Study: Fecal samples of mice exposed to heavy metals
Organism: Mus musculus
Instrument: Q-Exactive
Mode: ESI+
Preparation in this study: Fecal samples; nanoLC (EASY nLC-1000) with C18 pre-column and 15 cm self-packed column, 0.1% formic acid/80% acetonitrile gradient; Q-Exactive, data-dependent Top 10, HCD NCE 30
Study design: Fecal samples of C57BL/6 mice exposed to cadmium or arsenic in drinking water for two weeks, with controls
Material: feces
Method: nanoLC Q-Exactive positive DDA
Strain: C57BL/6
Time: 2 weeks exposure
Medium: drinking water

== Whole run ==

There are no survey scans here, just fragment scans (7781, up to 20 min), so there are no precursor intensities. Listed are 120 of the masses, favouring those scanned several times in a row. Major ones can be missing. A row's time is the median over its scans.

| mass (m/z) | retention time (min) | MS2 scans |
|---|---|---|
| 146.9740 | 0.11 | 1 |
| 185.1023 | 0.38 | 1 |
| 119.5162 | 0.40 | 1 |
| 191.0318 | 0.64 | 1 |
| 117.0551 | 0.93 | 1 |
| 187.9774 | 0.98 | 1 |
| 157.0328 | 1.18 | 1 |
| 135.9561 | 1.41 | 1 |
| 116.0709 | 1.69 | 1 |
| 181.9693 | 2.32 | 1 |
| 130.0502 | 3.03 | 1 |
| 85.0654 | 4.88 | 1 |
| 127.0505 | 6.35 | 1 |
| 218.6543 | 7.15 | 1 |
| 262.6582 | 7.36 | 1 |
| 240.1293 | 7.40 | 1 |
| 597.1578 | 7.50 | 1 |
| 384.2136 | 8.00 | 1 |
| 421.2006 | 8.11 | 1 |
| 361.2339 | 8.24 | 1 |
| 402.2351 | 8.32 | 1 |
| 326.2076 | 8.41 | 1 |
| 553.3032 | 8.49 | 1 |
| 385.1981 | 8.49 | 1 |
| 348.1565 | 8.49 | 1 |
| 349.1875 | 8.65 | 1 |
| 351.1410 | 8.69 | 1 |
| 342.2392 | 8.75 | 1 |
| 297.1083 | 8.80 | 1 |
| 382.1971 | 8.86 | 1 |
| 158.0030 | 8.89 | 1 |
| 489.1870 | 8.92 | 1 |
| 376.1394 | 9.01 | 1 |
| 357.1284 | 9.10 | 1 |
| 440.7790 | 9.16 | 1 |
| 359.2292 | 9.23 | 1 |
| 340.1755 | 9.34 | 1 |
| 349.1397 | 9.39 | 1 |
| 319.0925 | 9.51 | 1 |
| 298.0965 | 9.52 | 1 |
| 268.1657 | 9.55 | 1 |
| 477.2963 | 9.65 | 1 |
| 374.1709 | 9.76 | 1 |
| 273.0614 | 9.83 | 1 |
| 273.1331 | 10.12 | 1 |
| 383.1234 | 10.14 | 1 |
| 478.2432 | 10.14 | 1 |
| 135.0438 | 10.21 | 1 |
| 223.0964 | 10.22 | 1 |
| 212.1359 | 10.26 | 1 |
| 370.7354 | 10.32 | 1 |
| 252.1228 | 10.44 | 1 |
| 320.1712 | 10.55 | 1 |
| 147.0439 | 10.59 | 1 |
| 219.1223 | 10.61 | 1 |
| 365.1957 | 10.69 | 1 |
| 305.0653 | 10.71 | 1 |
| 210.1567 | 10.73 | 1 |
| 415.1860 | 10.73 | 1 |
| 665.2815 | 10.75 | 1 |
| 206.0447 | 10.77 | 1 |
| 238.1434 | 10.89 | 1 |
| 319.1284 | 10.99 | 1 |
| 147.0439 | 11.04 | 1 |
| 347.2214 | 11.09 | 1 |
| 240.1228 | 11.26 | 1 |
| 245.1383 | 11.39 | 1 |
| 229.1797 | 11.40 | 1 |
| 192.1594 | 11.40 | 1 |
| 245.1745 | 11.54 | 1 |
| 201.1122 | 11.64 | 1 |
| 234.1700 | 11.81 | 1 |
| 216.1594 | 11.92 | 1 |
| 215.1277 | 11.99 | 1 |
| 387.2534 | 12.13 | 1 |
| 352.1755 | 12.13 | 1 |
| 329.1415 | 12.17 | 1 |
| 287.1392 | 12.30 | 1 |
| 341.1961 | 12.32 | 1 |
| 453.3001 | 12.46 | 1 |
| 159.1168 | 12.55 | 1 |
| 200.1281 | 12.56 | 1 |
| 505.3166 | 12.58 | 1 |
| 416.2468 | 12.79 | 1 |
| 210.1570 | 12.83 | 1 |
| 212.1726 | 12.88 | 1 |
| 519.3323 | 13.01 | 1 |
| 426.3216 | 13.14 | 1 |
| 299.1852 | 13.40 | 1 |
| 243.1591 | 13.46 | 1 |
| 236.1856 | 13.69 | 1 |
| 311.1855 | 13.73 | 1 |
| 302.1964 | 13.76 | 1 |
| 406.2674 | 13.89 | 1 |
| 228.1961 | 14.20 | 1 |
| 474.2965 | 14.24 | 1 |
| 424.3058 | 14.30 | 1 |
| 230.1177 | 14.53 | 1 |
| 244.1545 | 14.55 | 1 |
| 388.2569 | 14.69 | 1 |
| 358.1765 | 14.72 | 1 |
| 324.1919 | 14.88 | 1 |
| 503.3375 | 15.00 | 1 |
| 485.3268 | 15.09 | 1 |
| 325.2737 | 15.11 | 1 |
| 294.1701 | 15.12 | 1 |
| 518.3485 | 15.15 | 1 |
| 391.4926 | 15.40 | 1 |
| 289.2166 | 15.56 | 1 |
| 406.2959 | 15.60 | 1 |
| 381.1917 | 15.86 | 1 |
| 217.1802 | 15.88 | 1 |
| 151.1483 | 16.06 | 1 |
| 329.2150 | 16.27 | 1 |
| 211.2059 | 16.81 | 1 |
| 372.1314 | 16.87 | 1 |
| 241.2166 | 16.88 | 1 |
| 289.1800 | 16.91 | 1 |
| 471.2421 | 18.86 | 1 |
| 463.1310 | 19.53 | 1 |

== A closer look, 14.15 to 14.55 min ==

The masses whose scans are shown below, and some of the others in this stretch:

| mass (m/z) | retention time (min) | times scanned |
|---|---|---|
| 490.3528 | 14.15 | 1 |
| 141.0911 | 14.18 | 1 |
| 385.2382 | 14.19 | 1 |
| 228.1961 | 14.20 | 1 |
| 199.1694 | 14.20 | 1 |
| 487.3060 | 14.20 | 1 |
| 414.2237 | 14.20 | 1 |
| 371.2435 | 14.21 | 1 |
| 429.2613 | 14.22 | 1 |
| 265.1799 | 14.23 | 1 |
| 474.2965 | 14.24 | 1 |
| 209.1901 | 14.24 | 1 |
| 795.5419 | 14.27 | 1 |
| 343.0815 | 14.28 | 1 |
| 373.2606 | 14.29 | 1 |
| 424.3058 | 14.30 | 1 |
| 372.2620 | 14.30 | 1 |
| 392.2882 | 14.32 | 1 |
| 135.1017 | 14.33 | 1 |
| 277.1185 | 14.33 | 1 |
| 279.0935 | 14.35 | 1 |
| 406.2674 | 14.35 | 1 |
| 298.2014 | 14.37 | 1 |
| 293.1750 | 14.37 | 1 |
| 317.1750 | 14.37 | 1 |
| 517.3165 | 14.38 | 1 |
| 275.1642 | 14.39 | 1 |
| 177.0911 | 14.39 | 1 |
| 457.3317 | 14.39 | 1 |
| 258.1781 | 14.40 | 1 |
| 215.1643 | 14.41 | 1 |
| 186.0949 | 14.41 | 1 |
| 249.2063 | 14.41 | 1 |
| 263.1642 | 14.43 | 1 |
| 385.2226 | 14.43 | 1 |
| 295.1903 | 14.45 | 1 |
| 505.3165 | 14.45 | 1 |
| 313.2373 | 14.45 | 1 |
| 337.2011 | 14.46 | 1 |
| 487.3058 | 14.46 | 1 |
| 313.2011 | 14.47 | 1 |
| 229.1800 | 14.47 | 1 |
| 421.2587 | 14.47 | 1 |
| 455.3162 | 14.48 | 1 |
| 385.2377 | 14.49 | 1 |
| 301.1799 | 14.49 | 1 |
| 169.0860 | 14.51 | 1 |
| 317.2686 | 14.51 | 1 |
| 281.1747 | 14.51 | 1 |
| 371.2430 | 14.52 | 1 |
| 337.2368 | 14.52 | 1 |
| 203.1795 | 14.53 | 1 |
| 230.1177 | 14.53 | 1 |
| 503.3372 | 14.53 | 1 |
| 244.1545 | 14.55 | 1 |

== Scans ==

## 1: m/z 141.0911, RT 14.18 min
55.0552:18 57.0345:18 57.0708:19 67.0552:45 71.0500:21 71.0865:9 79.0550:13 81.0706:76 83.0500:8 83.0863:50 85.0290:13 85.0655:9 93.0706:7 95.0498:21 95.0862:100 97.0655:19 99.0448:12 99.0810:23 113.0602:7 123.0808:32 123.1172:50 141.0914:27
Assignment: Ion C8H13O2+, likely [M+H]+ of C8H12O2; structure open. Confidence 0.81.
Peaks: 141.0914 C8H13O2+ precursor; 123.0808 C8H11O+ (loss of H2O); 113.0602 C6H9O2+ (loss of C2H4); 99.0810 C6H11O+ (loss of C2H2O); 99.0448 C5H7O2+ (loss of C3H6); 97.0655 C6H9O+ (loss of C2H4O); 95.0862 C7H11+ (loss of CH2O2); 95.0498 C6H7O+ (loss of C2H6O); 93.0706 C7H9+ (loss of CH4O2); 85.0655 C5H9O+ (loss of C3H4O); 85.0290 C4H5O2+ (loss of C4H8); 83.0863 C6H11+ (loss of C2H2O2); 83.0500 C5H7O+ (loss of C3H6O); 81.0706 C6H9+ (loss of C2H4O2); 79.0550 C6H7+ (loss of C2H6O2); 71.0865 C5H11+ (loss of C3H2O2); 71.0500 C4H7O+ (loss of C4H6O); 67.0552 C5H7+ (loss of C3H6O2); 57.0708 C4H9+ (loss of C4H4O2); 57.0345 C3H5O+ (loss of C5H8O); 55.0552 C4H7+ (loss of C4H6O2)

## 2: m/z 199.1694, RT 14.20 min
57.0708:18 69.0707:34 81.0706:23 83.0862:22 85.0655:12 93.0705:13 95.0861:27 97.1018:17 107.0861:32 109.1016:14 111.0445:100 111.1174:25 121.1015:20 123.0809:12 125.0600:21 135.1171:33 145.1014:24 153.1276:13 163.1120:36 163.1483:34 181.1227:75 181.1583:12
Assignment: Ion C12H23O2+, likely [M+H]+ of C12H22O2; structure open. Confidence 0.84.
Peaks: 163.1483 C12H19+ (loss of 2 H2O); 153.1276 C10H17O+ (loss of C2H6O); 135.1171 C10H15+; 121.1015 C9H13+; 111.1174 C8H15+ (loss of C4H8O2); 109.1016 C8H13+ (loss of C4H10O2); 107.0861 C8H11+; 97.1018 C7H13+; 95.0861 C7H11+; 93.0705 C7H9+; 85.0655 C5H9O+; 83.0862 C6H11+; 81.0706 C6H9+; 69.0707 C5H9+; 57.0708 C4H9+

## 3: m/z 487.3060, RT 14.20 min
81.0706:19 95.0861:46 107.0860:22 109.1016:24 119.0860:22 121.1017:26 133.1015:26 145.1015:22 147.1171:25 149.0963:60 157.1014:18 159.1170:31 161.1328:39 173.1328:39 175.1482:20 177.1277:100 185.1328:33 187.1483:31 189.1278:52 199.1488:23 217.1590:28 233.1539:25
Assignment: Best ion formula, uncertain: C29H43O6+. Confidence 0.81.
Peaks: 233.1539 C15H21O2+; 217.1590 C15H21O+; 199.1488 C15H19+; 189.1278 C13H17O+; 187.1483 C14H19+; 185.1328 C14H17+; 177.1277 C12H17O+; 175.1482 C13H19+; 173.1328 C13H17+; 161.1328 C12H17+; 159.1170 C12H15+; 157.1014 C12H13+; 149.0963 C10H13O+; 147.1171 C11H15+; 145.1015 C11H13+; 133.1015 C10H13+; 121.1017 C9H13+; 119.0860 C9H11+; 109.1016 C8H13+; 107.0860 C8H11+; 95.0861 C7H11+; 81.0706 C6H9+

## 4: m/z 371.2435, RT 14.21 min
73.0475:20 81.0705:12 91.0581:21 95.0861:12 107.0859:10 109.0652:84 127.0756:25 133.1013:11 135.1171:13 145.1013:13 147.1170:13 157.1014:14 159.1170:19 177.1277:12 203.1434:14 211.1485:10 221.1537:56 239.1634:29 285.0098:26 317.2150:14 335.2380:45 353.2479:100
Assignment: Best ion formula, uncertain: C20H35O6+. This ion alone may not settle the call. Confidence 0.76.
Peaks: 221.1537 C14H21O2+; 203.1434 C14H19O+; 177.1277 C12H17O+; 159.1170 C12H15+; 157.1014 C12H13+; 147.1170 C11H15+; 145.1013 C11H13+; 135.1171 C10H15+; 133.1013 C10H13+; 127.0756 C7H11O2+; 109.0652 C7H9O+; 107.0859 C8H11+; 95.0861 C7H11+; 81.0705 C6H9+

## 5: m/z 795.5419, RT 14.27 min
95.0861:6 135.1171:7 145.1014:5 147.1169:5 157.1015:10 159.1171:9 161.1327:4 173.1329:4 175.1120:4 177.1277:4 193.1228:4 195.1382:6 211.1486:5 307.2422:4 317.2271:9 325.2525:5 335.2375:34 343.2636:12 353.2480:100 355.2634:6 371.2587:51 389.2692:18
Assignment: Best ion formula, uncertain: C48H75O9+. This ion alone may not settle the call. Confidence 0.84.
Peaks: 389.2692 C24H37O4+; 371.2587 C24H35O3+; 355.2634 C24H35O2+; 353.2480 C24H33O2+; 343.2636 C23H35O2+; 335.2375 C24H31O+; 325.2525 C23H33O+; 317.2271 C24H29+; 211.1486 C16H19+; 195.1382 C12H19O2+; 193.1228 C12H17O2+; 177.1277 C12H17O+; 173.1329 C13H17+; 159.1171 C12H15+; 157.1015 C12H13+; 147.1169 C11H15+; 145.1014 C11H13+; 135.1171 C10H15+; 95.0861 C7H11+

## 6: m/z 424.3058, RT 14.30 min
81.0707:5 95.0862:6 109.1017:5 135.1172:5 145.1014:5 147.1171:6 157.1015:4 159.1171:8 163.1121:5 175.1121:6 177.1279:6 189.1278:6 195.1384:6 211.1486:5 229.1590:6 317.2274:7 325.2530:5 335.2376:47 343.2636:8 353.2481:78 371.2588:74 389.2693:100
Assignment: Likely CC(CCC(=O)O)C1CCC2C3C(=O)C(O)C4CC(O)CCC4(C)C3CCC12C or a close isomer (C24H38O5, [M+NH4]+). Confidence 0.75. Likely class: Steroids and steroid derivatives.
Structure candidates for C24H38O5 [M+NH4]+, most likely first: CC(CCC(=O)O)C1CCC2C3C(=O)C(O)C4CC(O)CCC4(C)C3CCC12C (0.14); other (0.86)
Peaks: 389.2693 C24H37O4+ (loss of H2O + NH3); 371.2588 C24H35O3+ (loss of 2 H2O + NH3); 353.2481 C24H33O2+; 343.2636 C23H35O2+; 335.2376 C24H31O+; 325.2530 C23H33O+; 229.1590 C16H21O+; 211.1486 C16H19+; 195.1384 C12H19O2+; 189.1278 C13H17O+; 177.1279 C12H17O+; 175.1121 C12H15O+; 163.1121 C11H15O+; 159.1171 C12H15+; 157.1015 C12H13+; 147.1171 C11H15+; 145.1014 C11H13+; 135.1172 C10H15+; 109.1017 C8H13+; 95.0862 C7H11+; 81.0707 C6H9+

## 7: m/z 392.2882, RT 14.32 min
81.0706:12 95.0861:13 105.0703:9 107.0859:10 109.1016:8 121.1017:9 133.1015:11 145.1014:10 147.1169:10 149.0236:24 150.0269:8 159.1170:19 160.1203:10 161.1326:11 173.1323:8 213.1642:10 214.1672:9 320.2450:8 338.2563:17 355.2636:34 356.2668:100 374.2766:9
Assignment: Ion C24H39O4+, likely [M+H]+ of C24H38O4; structure open. Confidence 0.76. Likely class: Steroids and steroid derivatives. The selected precursor is its M+1 isotope peak.

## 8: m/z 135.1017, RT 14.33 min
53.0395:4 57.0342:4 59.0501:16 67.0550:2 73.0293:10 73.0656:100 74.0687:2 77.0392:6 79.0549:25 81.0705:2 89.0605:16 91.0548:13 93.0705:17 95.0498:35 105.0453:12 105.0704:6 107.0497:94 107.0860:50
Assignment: Likely 2-(2-Ethoxyethoxy)ethanol, CCOCCOCCO (C6H14O3, [M+H]+).

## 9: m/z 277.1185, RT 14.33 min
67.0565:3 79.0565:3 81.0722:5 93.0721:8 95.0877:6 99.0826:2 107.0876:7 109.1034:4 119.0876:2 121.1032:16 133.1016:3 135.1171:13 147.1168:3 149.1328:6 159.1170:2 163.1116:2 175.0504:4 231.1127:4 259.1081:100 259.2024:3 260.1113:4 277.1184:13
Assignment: Precursor loses H2O to 259.1081. Formula candidates: C14H17N2O4+, score 0.94. The first would be C14H16N2O4 as [M+H]+. Assuming C14H17N2O4+: fragments: 259.1081 C14H15N2O3+, 231.1127 C13H15N2O2+, 149.1328 C11H17+, 135.1171 C10H15+.

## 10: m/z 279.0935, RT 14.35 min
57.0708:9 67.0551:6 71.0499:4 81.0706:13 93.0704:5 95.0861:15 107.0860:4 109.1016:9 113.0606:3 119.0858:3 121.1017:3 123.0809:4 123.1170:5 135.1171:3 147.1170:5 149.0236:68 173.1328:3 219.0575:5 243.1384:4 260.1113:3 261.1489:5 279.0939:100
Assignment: Best ion formula, uncertain: C18H16OP+.

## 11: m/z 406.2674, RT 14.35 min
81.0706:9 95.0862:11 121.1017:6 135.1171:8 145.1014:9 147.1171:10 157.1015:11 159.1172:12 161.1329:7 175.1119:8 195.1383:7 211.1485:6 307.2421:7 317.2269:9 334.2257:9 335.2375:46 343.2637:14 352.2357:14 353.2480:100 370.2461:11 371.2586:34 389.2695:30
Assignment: Best ion formula, uncertain: C24H37O5+. The selected precursor is its M+1 isotope peak.

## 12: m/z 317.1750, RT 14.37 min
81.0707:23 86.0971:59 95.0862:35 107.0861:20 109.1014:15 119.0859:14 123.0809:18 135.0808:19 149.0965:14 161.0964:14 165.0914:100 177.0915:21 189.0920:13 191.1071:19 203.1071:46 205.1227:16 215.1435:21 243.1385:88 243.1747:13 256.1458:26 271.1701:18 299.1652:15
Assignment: Precursor loses H2O to 299.1652, CH2O2 to 271.1701, C2H2O3 to 243.1747. Fragments with one fitting formula: 119.0859 C9H11+, 109.1014 C8H13+, 107.0861 C8H11+, 95.0862 C7H11+, 86.0971 C5H12N+, 81.0707 C6H9+. Possible markers: 86.0971 (leucine or isoleucine immonium).

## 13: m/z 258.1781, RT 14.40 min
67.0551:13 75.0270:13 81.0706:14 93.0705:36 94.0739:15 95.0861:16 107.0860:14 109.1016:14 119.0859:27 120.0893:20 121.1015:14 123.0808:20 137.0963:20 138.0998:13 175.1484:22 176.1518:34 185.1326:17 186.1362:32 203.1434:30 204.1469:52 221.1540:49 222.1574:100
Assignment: Ion C14H25O4+, likely [M+H]+ of C14H24O4; structure open. The selected precursor is its M+1 isotope peak. Confidence 0.77.

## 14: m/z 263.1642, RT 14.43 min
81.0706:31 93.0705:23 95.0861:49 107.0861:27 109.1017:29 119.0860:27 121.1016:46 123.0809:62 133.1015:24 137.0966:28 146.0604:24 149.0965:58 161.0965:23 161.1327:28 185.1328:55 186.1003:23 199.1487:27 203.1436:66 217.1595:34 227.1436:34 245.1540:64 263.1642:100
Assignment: The ion is C16H23O3+. This scan alone may not settle the call. Confidence 0.98.
Peaks: 263.1642 C16H23O3+ precursor; 245.1540 C16H21O2+ (loss of H2O); 227.1436 C16H19O+ (loss of 2 H2O); 217.1595 C15H21O+ (loss of CH2O2); 203.1436 C14H19O+ (loss of C2H4O2); 199.1487 C15H19+ (loss of CH2O2 + H2O); 185.1328 C14H17+ (loss of C2H6O3); 161.1327 C12H17+; 161.0965 C11H13O+; 149.0965 C10H13O+; 137.0966 C9H13O+; 133.1015 C10H13+; 123.0809 C8H11O+; 121.1016 C9H13+; 119.0860 C9H11+; 109.1017 C8H13+; 107.0861 C8H11+; 95.0861 C7H11+; 93.0705 C7H9+; 81.0706 C6H9+

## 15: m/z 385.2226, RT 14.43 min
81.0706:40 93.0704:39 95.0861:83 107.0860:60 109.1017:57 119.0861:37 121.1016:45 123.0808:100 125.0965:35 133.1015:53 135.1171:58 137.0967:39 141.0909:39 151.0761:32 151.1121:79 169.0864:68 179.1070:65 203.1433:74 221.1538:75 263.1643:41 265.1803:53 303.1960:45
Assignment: Ion C20H33O7+, likely [M+H]+ of C20H32O7; structure open. Confidence 0.78.
Peaks: 303.1960 C19H27O3+; 265.1803 C16H25O3+; 263.1643 C16H23O3+; 221.1538 C14H21O2+; 203.1433 C14H19O+; 179.1070 C11H15O2+; 169.0864 C9H13O3+; 151.1121 C10H15O+; 151.0761 C9H11O2+; 141.0909 C8H13O2+; 137.0967 C9H13O+; 135.1171 C10H15+; 133.1015 C10H13+; 125.0965 C8H13O+; 123.0808 C8H11O+; 121.1016 C9H13+; 119.0861 C9H11+; 109.1017 C8H13+; 107.0860 C8H11+; 95.0861 C7H11+; 93.0704 C7H9+; 81.0706 C6H9+

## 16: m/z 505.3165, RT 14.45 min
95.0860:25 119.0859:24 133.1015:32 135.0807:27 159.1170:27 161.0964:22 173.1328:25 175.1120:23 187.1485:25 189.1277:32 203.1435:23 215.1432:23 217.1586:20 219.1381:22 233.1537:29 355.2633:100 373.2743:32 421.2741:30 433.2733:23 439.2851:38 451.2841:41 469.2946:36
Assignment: Best ion formula, uncertain: C29H45O7+. Confidence 0.76.
Peaks: 469.2946 C29H41O5+ (loss of 2 H2O); 451.2841 C29H39O4+ (loss of 3 H2O); 439.2851 C28H39O4+; 433.2733 C29H37O3+; 421.2741 C28H37O3+; 373.2743 C24H37O3+; 355.2633 C24H35O2+; 233.1537 C15H21O2+; 219.1381 C14H19O2+; 217.1586 C15H21O+; 215.1432 C15H19O+; 203.1435 C14H19O+; 189.1277 C13H17O+; 187.1485 C14H19+; 175.1120 C12H15O+; 173.1328 C13H17+; 161.0964 C11H13O+; 159.1170 C12H15+; 135.0807 C9H11O+; 133.1015 C10H13+; 119.0859 C9H11+; 95.0860 C7H11+

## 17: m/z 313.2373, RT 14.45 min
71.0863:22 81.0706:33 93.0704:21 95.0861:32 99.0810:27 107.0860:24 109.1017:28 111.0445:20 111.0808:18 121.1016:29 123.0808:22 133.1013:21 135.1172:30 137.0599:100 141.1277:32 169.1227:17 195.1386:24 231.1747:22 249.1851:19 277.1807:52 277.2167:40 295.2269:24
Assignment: Ion C18H33O4+, likely [M+H]+ of C18H32O4; structure open. Confidence 0.71.
Peaks: 295.2269 C18H31O3+ (loss of H2O); 277.2167 C18H29O2+ (loss of 2 H2O); 249.1851 C16H25O2+; 231.1747 C16H23O+; 195.1386 C12H19O2+; 169.1227 C10H17O2+; 141.1277 C9H17O+; 137.0599 C8H9O2+; 135.1172 C10H15+; 133.1013 C10H13+; 123.0808 C8H11O+; 121.1016 C9H13+; 111.0808 C7H11O+; 111.0445 C6H7O2+; 109.1017 C8H13+; 107.0860 C8H11+; 99.0810 C6H11O+; 95.0861 C7H11+; 93.0704 C7H9+; 81.0706 C6H9+; 71.0863 C5H11+

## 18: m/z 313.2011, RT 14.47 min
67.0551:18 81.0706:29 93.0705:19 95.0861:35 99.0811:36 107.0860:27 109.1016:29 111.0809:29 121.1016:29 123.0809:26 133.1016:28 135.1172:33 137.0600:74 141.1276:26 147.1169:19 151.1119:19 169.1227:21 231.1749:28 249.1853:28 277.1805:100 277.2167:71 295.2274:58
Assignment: Ion C17H29O5+, likely [M+H]+ of C17H28O5; structure open. Confidence 0.78.
Peaks: 277.1805 C17H25O3+ (loss of 2 H2O); 249.1853 C16H25O2+ (loss of CH2O2 + H2O); 231.1749 C16H23O+; 169.1227 C10H17O2+; 151.1119 C10H15O+; 147.1169 C11H15+; 141.1276 C9H17O+; 137.0600 C8H9O2+; 135.1172 C10H15+; 133.1016 C10H13+; 123.0809 C8H11O+; 121.1016 C9H13+; 111.0809 C7H11O+; 109.1016 C8H13+; 107.0860 C8H11+; 99.0811 C6H11O+; 95.0861 C7H11+; 93.0705 C7H9+; 81.0706 C6H9+; 67.0551 C5H7+

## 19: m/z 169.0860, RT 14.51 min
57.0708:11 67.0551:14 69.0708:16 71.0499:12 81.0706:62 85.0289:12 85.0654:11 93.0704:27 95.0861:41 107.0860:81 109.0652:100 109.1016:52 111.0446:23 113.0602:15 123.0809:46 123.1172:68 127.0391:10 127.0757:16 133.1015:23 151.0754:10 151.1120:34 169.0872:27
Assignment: Ion C9H13O3+, likely [M+H]+ of C9H12O3; structure open. Confidence 0.78.
Peaks: 169.0872 C9H13O3+ precursor; 151.0754 C9H11O2+ (loss of H2O); 127.0757 C7H11O2+ (loss of C2H2O); 127.0391 C6H7O3+ (loss of C3H6); 123.0809 C8H11O+ (loss of CH2O2); 113.0602 C6H9O2+ (loss of C3H4O); 111.0446 C6H7O2+ (loss of C3H6O); 109.0652 C7H9O+ (loss of C2H4O2); 107.0860 C8H11+ (loss of CH2O3); 95.0861 C7H11+ (loss of C2H2O3); 93.0704 C7H9+ (loss of C2H4O3); 85.0654 C5H9O+ (loss of C4H4O2); 85.0289 C4H5O2+ (loss of C5H8O); 81.0706 C6H9+ (loss of C3H4O3); 71.0499 C4H7O+ (loss of C5H6O2); 69.0708 C5H9+; 67.0551 C5H7+; 57.0708 C4H9+

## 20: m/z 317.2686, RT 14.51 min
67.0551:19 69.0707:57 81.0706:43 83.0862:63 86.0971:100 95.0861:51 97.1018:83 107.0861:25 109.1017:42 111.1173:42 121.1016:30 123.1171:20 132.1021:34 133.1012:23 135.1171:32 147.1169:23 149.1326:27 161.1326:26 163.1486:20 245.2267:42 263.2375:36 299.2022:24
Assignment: Precursor loses 3 H2O to 263.2375. Fragments with one fitting formula: 111.1173 C8H15+, 109.1017 C8H13+, 107.0861 C8H11+, 97.1018 C7H13+, 95.0861 C7H11+, 86.0971 C5H12N+, 83.0862 C6H11+, 81.0706 C6H9+, 69.0707 C5H9+, 67.0551 C5H7+. Possible markers: 86.0971 (leucine or isoleucine immonium).

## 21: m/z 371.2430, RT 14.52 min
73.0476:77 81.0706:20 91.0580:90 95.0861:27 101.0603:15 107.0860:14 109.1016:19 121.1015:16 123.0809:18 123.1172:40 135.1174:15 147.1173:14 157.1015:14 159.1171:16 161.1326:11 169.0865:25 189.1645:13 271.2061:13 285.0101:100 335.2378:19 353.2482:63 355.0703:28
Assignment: Best ion formula, uncertain: C20H35O6+. This ion alone may not settle the call. Much of the strong signal is not assigned to this ion.

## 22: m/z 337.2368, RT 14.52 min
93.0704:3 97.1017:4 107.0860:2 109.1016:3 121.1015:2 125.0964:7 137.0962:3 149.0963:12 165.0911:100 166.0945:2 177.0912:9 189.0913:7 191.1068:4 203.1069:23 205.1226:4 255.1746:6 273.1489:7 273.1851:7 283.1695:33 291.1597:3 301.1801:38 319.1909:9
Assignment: Ion C20H33O4+, likely [M+H]+ of C20H32O4; structure open. Confidence 0.87.
Peaks: 273.1851 C18H25O2+; 255.1746 C18H23O+; 205.1226 C13H17O2+; 177.0912 C11H13O2+; 165.0911 C10H13O2+; 149.0963 C10H13O+; 125.0964 C8H13O+; 97.1017 C7H13+

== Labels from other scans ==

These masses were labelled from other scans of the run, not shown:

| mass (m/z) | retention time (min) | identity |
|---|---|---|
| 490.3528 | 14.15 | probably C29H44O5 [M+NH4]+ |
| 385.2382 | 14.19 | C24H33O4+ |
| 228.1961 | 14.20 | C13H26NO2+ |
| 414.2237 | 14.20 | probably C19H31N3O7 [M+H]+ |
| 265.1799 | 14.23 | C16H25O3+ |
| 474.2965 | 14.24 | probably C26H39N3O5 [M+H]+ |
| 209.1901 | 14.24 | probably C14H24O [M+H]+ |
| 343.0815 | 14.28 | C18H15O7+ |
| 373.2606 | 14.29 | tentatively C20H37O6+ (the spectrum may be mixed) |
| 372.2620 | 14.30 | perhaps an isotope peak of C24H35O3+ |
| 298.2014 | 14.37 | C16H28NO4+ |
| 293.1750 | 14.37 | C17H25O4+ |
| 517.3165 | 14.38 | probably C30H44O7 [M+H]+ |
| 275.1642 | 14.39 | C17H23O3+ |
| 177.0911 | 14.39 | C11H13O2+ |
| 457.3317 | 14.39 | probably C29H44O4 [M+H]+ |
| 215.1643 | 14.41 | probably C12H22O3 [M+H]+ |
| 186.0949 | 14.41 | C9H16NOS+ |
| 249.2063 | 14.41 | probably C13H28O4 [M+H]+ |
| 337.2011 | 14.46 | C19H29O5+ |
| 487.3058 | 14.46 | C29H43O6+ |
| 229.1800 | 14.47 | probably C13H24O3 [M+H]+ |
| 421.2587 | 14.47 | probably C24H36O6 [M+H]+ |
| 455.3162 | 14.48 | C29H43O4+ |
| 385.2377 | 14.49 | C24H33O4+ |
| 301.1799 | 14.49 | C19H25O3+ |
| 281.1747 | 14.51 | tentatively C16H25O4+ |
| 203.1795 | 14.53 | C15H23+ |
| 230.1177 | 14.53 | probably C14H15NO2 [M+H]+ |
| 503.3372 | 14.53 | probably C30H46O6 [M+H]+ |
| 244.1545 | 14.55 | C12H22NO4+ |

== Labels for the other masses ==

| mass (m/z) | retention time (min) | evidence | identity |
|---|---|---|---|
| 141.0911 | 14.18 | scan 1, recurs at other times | probably C8H12O2 [M+H]+ (perhaps background, or a peak's tail) |
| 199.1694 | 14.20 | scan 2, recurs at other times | probably C12H22O2 [M+H]+ (perhaps background, or a peak's tail) |
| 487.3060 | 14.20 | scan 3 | tentatively C29H43O6+ |
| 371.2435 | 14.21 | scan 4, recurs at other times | tentatively C20H35O6+ (perhaps background, or a peak's tail) |
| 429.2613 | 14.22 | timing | probably [M+Na]+ of the molecule that gives 424.3058 (C24H38O5) |
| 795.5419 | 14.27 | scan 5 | tentatively C48H75O9+ |
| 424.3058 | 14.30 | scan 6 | likely CC(CCC(=O)O)C1CCC2C3C(=O)C(O)C4CC(O)CCC4(C)C3CCC12C or an isomer, C24H38O5 [M+NH4]+ |
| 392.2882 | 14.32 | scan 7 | perhaps an isotope peak of C24H39O4+ |
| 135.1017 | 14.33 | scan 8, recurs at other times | likely 2-(2-Ethoxyethoxy)ethanol, C6H14O3 [M+H]+, usually a lab contaminant (perhaps background, or a peak's tail) |
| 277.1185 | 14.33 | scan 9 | not assigned |
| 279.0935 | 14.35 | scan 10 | tentatively C18H16OP+ |
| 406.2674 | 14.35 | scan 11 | perhaps an isotope peak of C24H37O5+ |
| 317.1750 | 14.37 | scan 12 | not assigned |
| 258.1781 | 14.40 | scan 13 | perhaps an isotope peak of C14H25O4+ |
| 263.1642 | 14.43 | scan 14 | probably C16H23O3+ |
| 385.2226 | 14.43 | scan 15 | probably C20H32O7 [M+H]+ |
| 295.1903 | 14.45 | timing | probably [M+H-H2O]+ of the molecule that gives 313.2011 (C17H28O5) |
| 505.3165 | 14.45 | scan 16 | tentatively C29H45O7+ |
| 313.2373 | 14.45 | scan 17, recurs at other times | probably C18H32O4 [M+H]+ (perhaps background, or a peak's tail) |
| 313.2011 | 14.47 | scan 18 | probably C17H28O5 [M+H]+ |
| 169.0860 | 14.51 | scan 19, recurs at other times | probably C9H12O3 [M+H]+ (perhaps background, or a peak's tail) |
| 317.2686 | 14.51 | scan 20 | not assigned |
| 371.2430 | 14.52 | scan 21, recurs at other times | tentatively C20H35O6+ (the spectrum may be mixed) (perhaps background, or a peak's tail) |
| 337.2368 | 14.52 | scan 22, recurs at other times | probably C20H32O4 [M+H]+ (perhaps background, or a peak's tail) |

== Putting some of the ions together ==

- At 14.30 min, 2 masses probably come from one molecule, likely CC(CCC(=O)O)C1CCC2C3C(=O)C(O)C4CC(O)CCC4(C)C3CCC12C or an isomer (C24H38O5): 424.3058 [M+NH4]+ and 429.2613 [M+Na]+.
- At 14.47 min, 2 masses probably come from one molecule, C17H28O5: 313.2011 [M+H]+ and 295.1903 [M+H-H2O]+.